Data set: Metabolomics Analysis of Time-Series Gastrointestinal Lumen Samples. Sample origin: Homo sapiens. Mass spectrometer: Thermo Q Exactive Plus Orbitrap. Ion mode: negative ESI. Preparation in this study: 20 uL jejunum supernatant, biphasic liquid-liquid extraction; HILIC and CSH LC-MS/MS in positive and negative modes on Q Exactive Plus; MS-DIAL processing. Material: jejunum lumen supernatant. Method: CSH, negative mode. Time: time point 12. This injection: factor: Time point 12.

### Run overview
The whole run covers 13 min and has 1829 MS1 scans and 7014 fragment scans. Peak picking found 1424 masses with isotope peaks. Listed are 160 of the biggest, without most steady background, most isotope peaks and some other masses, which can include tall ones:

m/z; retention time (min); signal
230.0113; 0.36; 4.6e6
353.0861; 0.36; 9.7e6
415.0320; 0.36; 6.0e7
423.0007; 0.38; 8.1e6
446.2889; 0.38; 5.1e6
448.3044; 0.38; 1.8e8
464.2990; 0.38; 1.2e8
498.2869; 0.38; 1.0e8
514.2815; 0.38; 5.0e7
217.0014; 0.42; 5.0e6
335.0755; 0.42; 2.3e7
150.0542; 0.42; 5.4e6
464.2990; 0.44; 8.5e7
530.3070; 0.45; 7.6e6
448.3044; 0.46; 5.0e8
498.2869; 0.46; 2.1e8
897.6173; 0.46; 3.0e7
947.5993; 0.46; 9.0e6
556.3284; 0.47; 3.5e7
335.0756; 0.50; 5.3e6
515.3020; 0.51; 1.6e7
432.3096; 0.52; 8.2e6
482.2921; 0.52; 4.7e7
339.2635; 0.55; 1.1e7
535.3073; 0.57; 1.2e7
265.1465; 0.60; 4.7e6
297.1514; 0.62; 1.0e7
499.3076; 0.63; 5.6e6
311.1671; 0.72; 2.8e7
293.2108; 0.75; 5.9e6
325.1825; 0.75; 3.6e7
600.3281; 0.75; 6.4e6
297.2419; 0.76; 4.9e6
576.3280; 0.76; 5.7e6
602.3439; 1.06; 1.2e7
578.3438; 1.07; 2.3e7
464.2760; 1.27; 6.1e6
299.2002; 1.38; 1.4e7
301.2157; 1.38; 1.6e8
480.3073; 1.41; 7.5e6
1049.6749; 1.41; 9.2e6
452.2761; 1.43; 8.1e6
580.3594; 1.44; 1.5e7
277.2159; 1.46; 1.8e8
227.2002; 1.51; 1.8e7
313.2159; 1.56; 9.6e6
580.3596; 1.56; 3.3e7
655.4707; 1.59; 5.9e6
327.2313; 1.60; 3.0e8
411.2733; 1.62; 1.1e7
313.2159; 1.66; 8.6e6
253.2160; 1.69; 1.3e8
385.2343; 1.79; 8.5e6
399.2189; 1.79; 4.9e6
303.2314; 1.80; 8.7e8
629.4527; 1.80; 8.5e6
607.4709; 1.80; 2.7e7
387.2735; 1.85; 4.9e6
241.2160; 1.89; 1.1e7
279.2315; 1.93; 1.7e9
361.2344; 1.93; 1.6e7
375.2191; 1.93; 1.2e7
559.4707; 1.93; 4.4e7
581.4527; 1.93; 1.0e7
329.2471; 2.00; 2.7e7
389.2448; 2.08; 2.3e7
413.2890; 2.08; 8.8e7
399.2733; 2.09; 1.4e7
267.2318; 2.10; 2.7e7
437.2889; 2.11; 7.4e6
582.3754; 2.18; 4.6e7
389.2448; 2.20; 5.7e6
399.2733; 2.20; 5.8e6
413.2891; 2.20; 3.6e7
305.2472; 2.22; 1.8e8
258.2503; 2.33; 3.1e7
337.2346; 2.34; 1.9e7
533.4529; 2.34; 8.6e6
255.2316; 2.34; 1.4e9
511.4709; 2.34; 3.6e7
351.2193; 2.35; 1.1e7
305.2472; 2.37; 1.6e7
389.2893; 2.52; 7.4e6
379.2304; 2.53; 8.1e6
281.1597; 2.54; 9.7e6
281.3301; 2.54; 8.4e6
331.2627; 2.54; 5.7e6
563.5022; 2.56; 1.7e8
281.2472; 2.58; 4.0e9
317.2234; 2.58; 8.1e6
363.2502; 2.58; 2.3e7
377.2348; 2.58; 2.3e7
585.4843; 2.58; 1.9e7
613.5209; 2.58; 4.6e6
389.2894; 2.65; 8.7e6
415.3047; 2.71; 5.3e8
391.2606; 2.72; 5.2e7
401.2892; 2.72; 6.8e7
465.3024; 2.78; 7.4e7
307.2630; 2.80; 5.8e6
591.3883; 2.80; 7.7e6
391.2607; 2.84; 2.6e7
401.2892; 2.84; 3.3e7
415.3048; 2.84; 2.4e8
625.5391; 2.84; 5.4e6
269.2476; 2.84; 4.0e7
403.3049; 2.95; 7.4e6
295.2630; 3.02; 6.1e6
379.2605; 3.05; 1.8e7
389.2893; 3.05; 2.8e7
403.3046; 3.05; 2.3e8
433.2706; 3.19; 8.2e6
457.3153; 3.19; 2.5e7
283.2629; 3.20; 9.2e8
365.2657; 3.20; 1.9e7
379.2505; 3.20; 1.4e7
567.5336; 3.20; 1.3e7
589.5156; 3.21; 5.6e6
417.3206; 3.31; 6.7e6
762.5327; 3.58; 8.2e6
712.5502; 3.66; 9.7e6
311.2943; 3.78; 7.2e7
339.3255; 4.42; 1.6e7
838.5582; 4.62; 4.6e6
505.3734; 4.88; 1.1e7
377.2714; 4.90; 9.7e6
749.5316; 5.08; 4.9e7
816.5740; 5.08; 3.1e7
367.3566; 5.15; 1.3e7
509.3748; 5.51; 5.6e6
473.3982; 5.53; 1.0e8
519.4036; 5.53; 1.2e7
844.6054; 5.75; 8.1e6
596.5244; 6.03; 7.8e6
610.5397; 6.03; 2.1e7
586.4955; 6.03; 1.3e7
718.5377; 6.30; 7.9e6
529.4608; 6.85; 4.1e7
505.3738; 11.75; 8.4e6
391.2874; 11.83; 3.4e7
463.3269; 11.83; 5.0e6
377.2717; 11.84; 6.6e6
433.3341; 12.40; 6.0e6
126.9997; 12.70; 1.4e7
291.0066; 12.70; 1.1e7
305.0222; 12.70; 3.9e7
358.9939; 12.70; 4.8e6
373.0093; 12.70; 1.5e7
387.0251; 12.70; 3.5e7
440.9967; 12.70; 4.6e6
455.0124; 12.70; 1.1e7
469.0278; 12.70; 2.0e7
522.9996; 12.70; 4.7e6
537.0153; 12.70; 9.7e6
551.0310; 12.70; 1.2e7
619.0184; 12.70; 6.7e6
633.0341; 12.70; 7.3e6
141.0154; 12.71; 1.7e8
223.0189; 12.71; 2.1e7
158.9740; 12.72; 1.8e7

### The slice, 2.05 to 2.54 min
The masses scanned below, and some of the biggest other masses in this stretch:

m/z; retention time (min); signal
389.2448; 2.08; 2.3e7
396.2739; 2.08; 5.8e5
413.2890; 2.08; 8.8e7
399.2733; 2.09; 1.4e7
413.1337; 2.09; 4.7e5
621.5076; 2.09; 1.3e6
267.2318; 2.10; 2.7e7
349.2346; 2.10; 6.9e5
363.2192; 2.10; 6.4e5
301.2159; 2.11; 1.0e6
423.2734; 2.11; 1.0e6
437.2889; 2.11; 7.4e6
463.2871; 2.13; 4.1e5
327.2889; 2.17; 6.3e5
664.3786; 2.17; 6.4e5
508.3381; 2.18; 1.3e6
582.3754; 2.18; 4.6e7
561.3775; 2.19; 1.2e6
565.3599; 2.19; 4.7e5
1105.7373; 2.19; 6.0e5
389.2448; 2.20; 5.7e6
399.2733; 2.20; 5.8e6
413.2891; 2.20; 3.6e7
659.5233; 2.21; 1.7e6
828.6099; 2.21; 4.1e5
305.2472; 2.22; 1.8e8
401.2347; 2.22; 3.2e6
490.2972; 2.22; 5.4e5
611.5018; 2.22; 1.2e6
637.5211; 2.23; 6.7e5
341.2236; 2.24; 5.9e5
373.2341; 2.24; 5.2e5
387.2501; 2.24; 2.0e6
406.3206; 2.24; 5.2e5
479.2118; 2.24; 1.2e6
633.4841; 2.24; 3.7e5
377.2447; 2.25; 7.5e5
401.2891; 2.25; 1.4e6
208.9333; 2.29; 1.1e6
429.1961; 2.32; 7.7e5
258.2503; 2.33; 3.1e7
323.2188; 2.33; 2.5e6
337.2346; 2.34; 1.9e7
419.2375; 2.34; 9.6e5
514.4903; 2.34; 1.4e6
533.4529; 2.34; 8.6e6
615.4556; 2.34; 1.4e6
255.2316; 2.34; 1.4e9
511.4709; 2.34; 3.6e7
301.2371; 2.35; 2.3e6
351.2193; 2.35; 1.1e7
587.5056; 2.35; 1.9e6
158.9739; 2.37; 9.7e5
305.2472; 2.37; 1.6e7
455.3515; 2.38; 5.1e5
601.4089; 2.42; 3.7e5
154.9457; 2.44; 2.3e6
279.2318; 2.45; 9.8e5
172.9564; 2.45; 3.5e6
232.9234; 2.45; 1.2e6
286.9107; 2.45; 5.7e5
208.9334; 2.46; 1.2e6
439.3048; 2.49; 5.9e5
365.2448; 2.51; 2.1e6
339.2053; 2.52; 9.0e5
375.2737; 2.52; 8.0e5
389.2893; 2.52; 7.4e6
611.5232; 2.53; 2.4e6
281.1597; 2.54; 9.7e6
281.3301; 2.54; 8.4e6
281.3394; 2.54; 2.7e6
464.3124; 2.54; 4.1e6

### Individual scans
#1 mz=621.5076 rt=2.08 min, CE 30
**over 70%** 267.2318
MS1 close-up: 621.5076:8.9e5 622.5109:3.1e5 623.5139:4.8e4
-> Tentative composition C38H69O6-. A better scan would help confirm this. Estimated probability 0.89.
Annotated peaks:
- 267.2318: C17H31O2-

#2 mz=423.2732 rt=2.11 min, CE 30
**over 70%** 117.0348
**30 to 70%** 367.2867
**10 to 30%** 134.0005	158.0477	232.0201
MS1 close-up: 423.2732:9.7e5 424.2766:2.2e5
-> Tentative composition C22H40NaO6-. This ion alone may not settle the call.

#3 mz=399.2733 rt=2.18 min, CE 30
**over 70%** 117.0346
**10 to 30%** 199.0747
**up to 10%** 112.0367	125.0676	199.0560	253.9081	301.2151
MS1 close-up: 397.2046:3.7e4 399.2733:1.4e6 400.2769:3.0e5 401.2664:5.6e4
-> Tentatively the lipid MG 18:2 (C21H38O4, [M+HCOO]-). A better scan would help confirm this. Estimated probability 0.55.
Annotated peaks:
- 301.2151: C20H29O2-
- 199.0747: C13H11O2-
- 117.0346: C8H5O-

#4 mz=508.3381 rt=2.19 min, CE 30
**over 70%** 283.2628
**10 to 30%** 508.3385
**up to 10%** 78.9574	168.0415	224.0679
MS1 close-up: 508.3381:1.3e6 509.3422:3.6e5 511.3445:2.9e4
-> Ion C25H51NO7P-, likely [M-H]- of C25H52NO7P; structure open. Estimated probability 0.99.
Chance of each structure for C25H52NO7P [M-H]-:
- CCCCCCCCCCCCCCCCCC(=O)OCC(O)COP(=O)(O)OCCN(C)C: 0.47
- none of these: 0.53
Annotated peaks:
- 508.3385: precursor
- 283.2628: C18H35O2-
- 224.0679: C7H15NO5P-

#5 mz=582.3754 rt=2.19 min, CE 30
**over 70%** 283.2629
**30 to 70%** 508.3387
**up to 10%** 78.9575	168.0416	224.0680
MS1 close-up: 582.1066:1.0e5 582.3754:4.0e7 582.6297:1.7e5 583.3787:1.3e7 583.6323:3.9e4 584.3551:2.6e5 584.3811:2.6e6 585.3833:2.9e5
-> [M+CH3COO]- of LPC 18:0, C26H54NO7P; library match, given at the level the spectrum supports. Belongs to lysophosphatidylcholine.
Annotated peaks:
- 508.3387: C25H51NO7P- (loss of C3H6O2)
- 283.2629: C18H35O2-
- 224.0680: C7H15NO5P-
- 168.0416: C4H11NO4P-

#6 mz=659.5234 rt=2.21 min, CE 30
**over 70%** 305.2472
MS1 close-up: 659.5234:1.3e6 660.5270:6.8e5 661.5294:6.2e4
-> Tentative composition C41H71O6-.
Annotated peaks:
- 305.2472: C20H33O2-

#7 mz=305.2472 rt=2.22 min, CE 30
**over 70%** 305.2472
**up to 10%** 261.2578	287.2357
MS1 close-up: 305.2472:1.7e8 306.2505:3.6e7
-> The ion is C20H33O2-. A better scan would help confirm this. Estimated probability 0.97.
Annotated peaks:
- 305.2472: precursor
- 287.2357: C20H31O- (loss of H2O)
- 261.2578: C19H33- (loss of CO2)

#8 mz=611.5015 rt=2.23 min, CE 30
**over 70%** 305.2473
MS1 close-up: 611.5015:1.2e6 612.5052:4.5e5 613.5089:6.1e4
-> Comes out with scan 7, and the two masses fit one molecule, C20H34O2, as [M-H]- there and [2M-H]- here. So this ion is probably C40H67O4-.
Annotated peaks:
- 305.2473: C20H33O2-

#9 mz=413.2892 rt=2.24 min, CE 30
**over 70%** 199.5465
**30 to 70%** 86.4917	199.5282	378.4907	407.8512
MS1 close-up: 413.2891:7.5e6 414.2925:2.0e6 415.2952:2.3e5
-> Elutes with scan 3, and together they fit one molecule, C21H38O4, as [M+HCOO]- there and [M+CH3COO]- here. So this ion is probably C23H41O6-.

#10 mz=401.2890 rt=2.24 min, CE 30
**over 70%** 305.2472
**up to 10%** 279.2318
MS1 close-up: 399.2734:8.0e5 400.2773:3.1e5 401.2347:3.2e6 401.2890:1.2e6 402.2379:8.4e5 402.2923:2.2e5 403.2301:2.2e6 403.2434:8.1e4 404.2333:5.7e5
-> Tentative composition C22H41O6-. A better scan would help confirm this. Estimated probability 0.84. The spectrum may be mixed.
Annotated peaks:
- 305.2472: C20H33O2-
- 279.2318: C18H31O2-

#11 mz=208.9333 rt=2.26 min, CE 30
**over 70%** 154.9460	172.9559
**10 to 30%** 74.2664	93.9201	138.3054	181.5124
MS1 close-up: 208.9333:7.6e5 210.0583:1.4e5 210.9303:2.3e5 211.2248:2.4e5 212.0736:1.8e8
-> The ion is C7H4Cl3O-. A better scan would help confirm this. Estimated probability 0.96.
Annotated peaks:
- 172.9559: C7H3Cl2O- (loss of HCl)

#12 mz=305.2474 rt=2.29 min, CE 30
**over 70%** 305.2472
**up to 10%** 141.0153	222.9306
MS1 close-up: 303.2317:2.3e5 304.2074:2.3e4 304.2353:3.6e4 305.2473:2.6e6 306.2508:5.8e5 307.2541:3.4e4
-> The ion is C20H33O2-. A better scan would help confirm this.

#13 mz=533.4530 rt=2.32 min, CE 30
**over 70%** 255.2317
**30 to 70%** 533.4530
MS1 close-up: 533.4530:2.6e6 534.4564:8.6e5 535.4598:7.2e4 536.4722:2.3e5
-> The ion is C32H62NaO4-. This ion alone may not settle the call. Estimated probability 0.93.
Annotated peaks:
- 533.4530: precursor
- 255.2317: C16H31O2-

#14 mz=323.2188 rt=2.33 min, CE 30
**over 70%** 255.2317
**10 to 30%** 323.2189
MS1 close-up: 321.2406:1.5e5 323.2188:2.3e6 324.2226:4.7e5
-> Ion C17H32NaO4-, likely [M+Na-2H]- of C17H34O4; structure open. Estimated probability 0.72. Likely class: Fatty Acyls. This ion alone may not settle the call.
Annotated peaks:
- 323.2189: precursor
- 255.2317: C16H31O2- (loss of CHNaO2)

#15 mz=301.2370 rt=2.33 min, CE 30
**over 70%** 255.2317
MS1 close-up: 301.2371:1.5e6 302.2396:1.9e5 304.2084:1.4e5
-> Comes out with scan 14, and together they fit one molecule, C17H34O4, as [M+Na-2H]- there and [M-H]- here. So this ion is probably C17H33O4-.
Annotated peaks:
- 255.2317: C16H31O2- (loss of CH2O2)

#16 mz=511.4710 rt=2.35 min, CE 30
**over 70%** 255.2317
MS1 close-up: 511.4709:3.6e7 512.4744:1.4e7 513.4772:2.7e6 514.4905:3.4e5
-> The ion is C32H63O4-. A better scan would help confirm this. Estimated probability 0.95.
Annotated peaks:
- 255.2317: C16H31O2-

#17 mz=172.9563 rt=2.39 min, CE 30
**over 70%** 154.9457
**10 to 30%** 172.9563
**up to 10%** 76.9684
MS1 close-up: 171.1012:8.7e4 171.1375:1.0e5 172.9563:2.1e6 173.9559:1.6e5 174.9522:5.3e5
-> Tentative composition C7H3Cl2O-. May be an in-source fragment. Estimated probability 0.86.

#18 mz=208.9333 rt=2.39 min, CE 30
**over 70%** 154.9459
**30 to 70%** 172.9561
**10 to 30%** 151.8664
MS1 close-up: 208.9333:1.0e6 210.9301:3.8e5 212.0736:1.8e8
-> Ion C7H4Cl3O-, likely [M-H]- of C7H5Cl3O; structure open. A better scan would help confirm this. Estimated probability 0.83.
Annotated peaks:
- 172.9561: C7H3Cl2O- (loss of HCl)

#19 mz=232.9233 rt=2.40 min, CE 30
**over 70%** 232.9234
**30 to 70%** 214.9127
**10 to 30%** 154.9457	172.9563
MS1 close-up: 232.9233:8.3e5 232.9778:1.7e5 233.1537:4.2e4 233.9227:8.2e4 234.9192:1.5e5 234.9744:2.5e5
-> Reads as inorganic or metal-containing ion. Estimated probability 0.80.

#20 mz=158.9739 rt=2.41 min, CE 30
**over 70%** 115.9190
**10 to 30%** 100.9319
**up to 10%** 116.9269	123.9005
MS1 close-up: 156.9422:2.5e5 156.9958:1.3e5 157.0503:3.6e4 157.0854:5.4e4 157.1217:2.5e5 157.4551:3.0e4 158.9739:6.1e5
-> Reads as inorganic or metal-containing ion. Estimated probability 0.80.

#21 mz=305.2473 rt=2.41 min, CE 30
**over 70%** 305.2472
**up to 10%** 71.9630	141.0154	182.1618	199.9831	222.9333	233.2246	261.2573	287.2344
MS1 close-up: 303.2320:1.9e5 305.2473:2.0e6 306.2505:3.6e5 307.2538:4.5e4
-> The ion is C20H33O2-. A better scan would help confirm this.

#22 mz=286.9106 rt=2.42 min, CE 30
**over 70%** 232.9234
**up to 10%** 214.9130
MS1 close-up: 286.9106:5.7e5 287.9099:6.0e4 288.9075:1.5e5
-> Reads as metal adduct ion. Estimated probability 0.62.

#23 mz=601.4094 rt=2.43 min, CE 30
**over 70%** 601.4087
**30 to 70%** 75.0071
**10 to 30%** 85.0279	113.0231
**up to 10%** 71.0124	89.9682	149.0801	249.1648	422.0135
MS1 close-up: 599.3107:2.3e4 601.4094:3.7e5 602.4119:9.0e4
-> Tentative composition C36H57O7-.

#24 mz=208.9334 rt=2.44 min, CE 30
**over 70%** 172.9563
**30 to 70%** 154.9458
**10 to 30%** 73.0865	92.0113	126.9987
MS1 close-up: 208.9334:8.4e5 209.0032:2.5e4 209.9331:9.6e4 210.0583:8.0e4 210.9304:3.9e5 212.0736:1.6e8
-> Ion C7H4Cl3O-, likely [M-H]- of C7H5Cl3O; structure open. Estimated probability 0.82.
Annotated peaks:
- 172.9563: C7H3Cl2O- (loss of HCl)

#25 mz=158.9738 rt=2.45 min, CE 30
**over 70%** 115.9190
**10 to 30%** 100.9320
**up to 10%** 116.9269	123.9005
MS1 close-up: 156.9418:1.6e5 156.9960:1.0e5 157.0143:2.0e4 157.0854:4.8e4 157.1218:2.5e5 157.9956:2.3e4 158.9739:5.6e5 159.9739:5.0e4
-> Reads as inorganic or metal-containing ion. Estimated probability 0.80.

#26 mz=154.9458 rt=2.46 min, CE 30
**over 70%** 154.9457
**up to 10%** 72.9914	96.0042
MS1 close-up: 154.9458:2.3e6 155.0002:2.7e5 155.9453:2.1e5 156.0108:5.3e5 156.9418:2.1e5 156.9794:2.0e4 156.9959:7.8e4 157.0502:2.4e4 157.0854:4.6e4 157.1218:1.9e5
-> Tentative composition C7HCl2-. May be an in-source fragment.

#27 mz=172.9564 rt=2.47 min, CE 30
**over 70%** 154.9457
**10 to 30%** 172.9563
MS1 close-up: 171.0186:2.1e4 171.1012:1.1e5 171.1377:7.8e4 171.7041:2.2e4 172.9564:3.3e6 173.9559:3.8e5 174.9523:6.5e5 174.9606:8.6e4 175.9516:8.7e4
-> Tentative composition C7H3Cl2O-. May be an in-source fragment. Estimated probability 0.86.

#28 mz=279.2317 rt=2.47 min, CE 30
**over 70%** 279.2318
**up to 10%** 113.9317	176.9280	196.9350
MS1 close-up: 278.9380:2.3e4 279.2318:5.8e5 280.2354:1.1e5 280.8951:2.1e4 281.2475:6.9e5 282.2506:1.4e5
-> Tentative composition C18H31O2-. A better scan would help confirm this.

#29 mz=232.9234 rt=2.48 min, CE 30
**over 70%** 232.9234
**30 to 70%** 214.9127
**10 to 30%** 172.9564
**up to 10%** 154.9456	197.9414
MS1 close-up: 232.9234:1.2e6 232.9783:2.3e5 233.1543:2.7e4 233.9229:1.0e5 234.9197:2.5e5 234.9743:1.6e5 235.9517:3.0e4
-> Reads as inorganic or metal-containing ion. Estimated probability 0.80.

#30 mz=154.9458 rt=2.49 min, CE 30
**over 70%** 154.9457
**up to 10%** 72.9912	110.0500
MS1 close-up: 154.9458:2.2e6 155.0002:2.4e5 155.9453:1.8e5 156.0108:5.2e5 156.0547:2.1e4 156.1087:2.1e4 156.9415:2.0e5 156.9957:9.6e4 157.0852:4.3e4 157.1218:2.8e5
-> Tentative composition C7HCl2-. May be an in-source fragment.

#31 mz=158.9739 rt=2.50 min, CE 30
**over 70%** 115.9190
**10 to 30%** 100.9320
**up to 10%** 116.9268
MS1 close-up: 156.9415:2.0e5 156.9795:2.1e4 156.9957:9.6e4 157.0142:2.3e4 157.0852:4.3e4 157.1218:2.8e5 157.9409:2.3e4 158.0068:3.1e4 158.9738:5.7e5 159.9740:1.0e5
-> Reads as inorganic or metal-containing ion. Estimated probability 0.80.

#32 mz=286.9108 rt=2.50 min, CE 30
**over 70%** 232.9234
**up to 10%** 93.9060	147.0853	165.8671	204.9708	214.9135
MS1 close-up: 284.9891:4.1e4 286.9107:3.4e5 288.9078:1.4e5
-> Reads as metal adduct ion. Estimated probability 0.62.

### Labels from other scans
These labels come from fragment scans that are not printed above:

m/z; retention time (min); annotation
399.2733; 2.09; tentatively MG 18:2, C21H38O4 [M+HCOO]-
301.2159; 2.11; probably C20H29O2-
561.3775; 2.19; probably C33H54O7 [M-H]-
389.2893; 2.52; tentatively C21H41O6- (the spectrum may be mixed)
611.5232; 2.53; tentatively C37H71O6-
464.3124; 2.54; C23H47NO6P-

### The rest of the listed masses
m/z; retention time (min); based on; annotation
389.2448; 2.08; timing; probably [M+Cl]- of the molecule that gives 399.2733 (tentatively MG 18:2)
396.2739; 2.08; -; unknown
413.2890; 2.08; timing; probably [M+CH3COO]- of the molecule that gives 399.2733 (tentatively MG 18:2)
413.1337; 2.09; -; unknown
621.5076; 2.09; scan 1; tentatively C38H69O6-
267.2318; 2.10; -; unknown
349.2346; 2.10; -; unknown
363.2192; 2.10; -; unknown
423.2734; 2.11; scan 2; tentatively C22H40NaO6-
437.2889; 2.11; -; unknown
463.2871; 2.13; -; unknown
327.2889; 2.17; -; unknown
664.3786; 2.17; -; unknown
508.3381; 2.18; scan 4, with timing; C25H51NO7P-, probably an in-source fragment of the molecule that gives 582.3754 (putatively LPC 18:0)
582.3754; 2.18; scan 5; putatively LPC 18:0, C26H54NO7P [M+CH3COO]-
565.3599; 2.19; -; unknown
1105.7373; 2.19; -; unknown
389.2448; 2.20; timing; probably [M+Cl]- of the molecule that gives 399.2733 (tentatively MG 18:2)
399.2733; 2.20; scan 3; tentatively MG 18:2, C21H38O4 [M+HCOO]-
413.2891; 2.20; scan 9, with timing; probably [M+CH3COO]- of the molecule that gives 399.2733 (tentatively MG 18:2)
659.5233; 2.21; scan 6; tentatively C41H71O6-
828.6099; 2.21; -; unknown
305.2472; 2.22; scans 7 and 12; probably C20H33O2-, which with 341.2236, 373.2341, 387.2501, 611.5018 and 633.4841 fits [M-H]- of C20H34O2
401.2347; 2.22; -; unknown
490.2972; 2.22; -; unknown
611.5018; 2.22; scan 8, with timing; probably [2M-H]- of the molecule that gives 305.2472 (C20H34O2)
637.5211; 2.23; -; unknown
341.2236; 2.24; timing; probably [M+Cl]- of the molecule that gives 305.2472 (C20H34O2)
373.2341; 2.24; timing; probably [M-H+HCOONa]- of the molecule that gives 305.2472 (C20H34O2)
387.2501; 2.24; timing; probably [M-H+CH3COONa]- of the molecule that gives 305.2472 (C20H34O2)
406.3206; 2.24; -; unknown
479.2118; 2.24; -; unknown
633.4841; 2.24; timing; probably [2M+Na-2H]- of the molecule that gives 305.2472 (C20H34O2)
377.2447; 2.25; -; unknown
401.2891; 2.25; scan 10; tentatively C22H41O6- (the spectrum may be mixed)
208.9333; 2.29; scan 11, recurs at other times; probably C7H4Cl3O- (perhaps background, or a peak's tail)
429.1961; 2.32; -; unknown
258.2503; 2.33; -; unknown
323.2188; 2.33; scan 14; probably C17H34O4 [M+Na-2H]-
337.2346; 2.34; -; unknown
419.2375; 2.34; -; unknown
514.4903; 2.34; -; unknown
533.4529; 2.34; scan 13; probably C32H62NaO4-
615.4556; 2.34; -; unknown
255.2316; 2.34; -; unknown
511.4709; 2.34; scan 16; probably C32H63O4-
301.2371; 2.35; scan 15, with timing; probably [M-H]- of the molecule that gives 323.2188 (C17H34O4)
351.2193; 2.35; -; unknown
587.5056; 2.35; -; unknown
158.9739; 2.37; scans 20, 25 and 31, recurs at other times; probably an inorganic or metal-containing ion (perhaps background, or a peak's tail)
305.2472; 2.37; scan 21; probably C20H33O2-
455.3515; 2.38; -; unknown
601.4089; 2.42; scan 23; tentatively C36H57O7-
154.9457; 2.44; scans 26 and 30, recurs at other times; tentatively C7HCl2- (perhaps background, or a peak's tail)
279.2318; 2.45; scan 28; tentatively C18H31O2-
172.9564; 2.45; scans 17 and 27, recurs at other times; tentatively C7H3Cl2O- (perhaps background, or a peak's tail)
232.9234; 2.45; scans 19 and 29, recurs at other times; probably an inorganic or metal-containing ion (perhaps background, or a peak's tail)
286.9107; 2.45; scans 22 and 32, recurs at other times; probably a metal adduct ion (perhaps background, or a peak's tail)
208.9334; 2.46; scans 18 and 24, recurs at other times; probably C7H5Cl3O [M-H]- (perhaps background, or a peak's tail)
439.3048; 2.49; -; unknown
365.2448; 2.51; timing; probably [M+Cl]- of the molecule that gives 389.2893 (tentatively C19H38O4)
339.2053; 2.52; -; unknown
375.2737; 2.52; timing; probably [M+HCOO]- of the molecule that gives 389.2893 (tentatively C19H38O4)
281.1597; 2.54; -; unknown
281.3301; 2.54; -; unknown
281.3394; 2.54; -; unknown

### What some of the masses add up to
- At 2.09 min, 3 masses probably come from one molecule, tentatively MG 18:2 (C21H38O4): 399.2733 [M+HCOO]-, 413.2890 [M+CH3COO]- and 389.2448 [M+Cl]-.
- At 2.18 min, 2 masses probably come from one molecule, putatively LPC 18:0 (C26H54NO7P): 582.3754 [M+CH3COO]- and 508.3381 fragment.
- At 2.20 min, 3 masses probably come from one molecule, tentatively MG 18:2 (C21H38O4): 399.2733 [M+HCOO]-, 413.2891 [M+CH3COO]- and 389.2448 [M+Cl]-.
- At 2.22 min, 6 masses probably come from one molecule, C20H34O2: 305.2472 [M-H]-, 341.2236 [M+Cl]-, 373.2341 [M-H+HCOONa]-, 387.2501 [M-H+CH3COONa]-, 611.5018 [2M-H]- and 633.4841 [2M+Na-2H]-.
- At 2.33 min, 2 masses probably come from one molecule, C17H34O4: 323.2188 [M+Na-2H]- and 301.2371 [M-H]-.
- At 2.52 min, 3 masses probably come from one molecule, C19H38O4: 389.2893 [M+CH3COO]-, 375.2737 [M+HCOO]- and 365.2448 [M+Cl]-.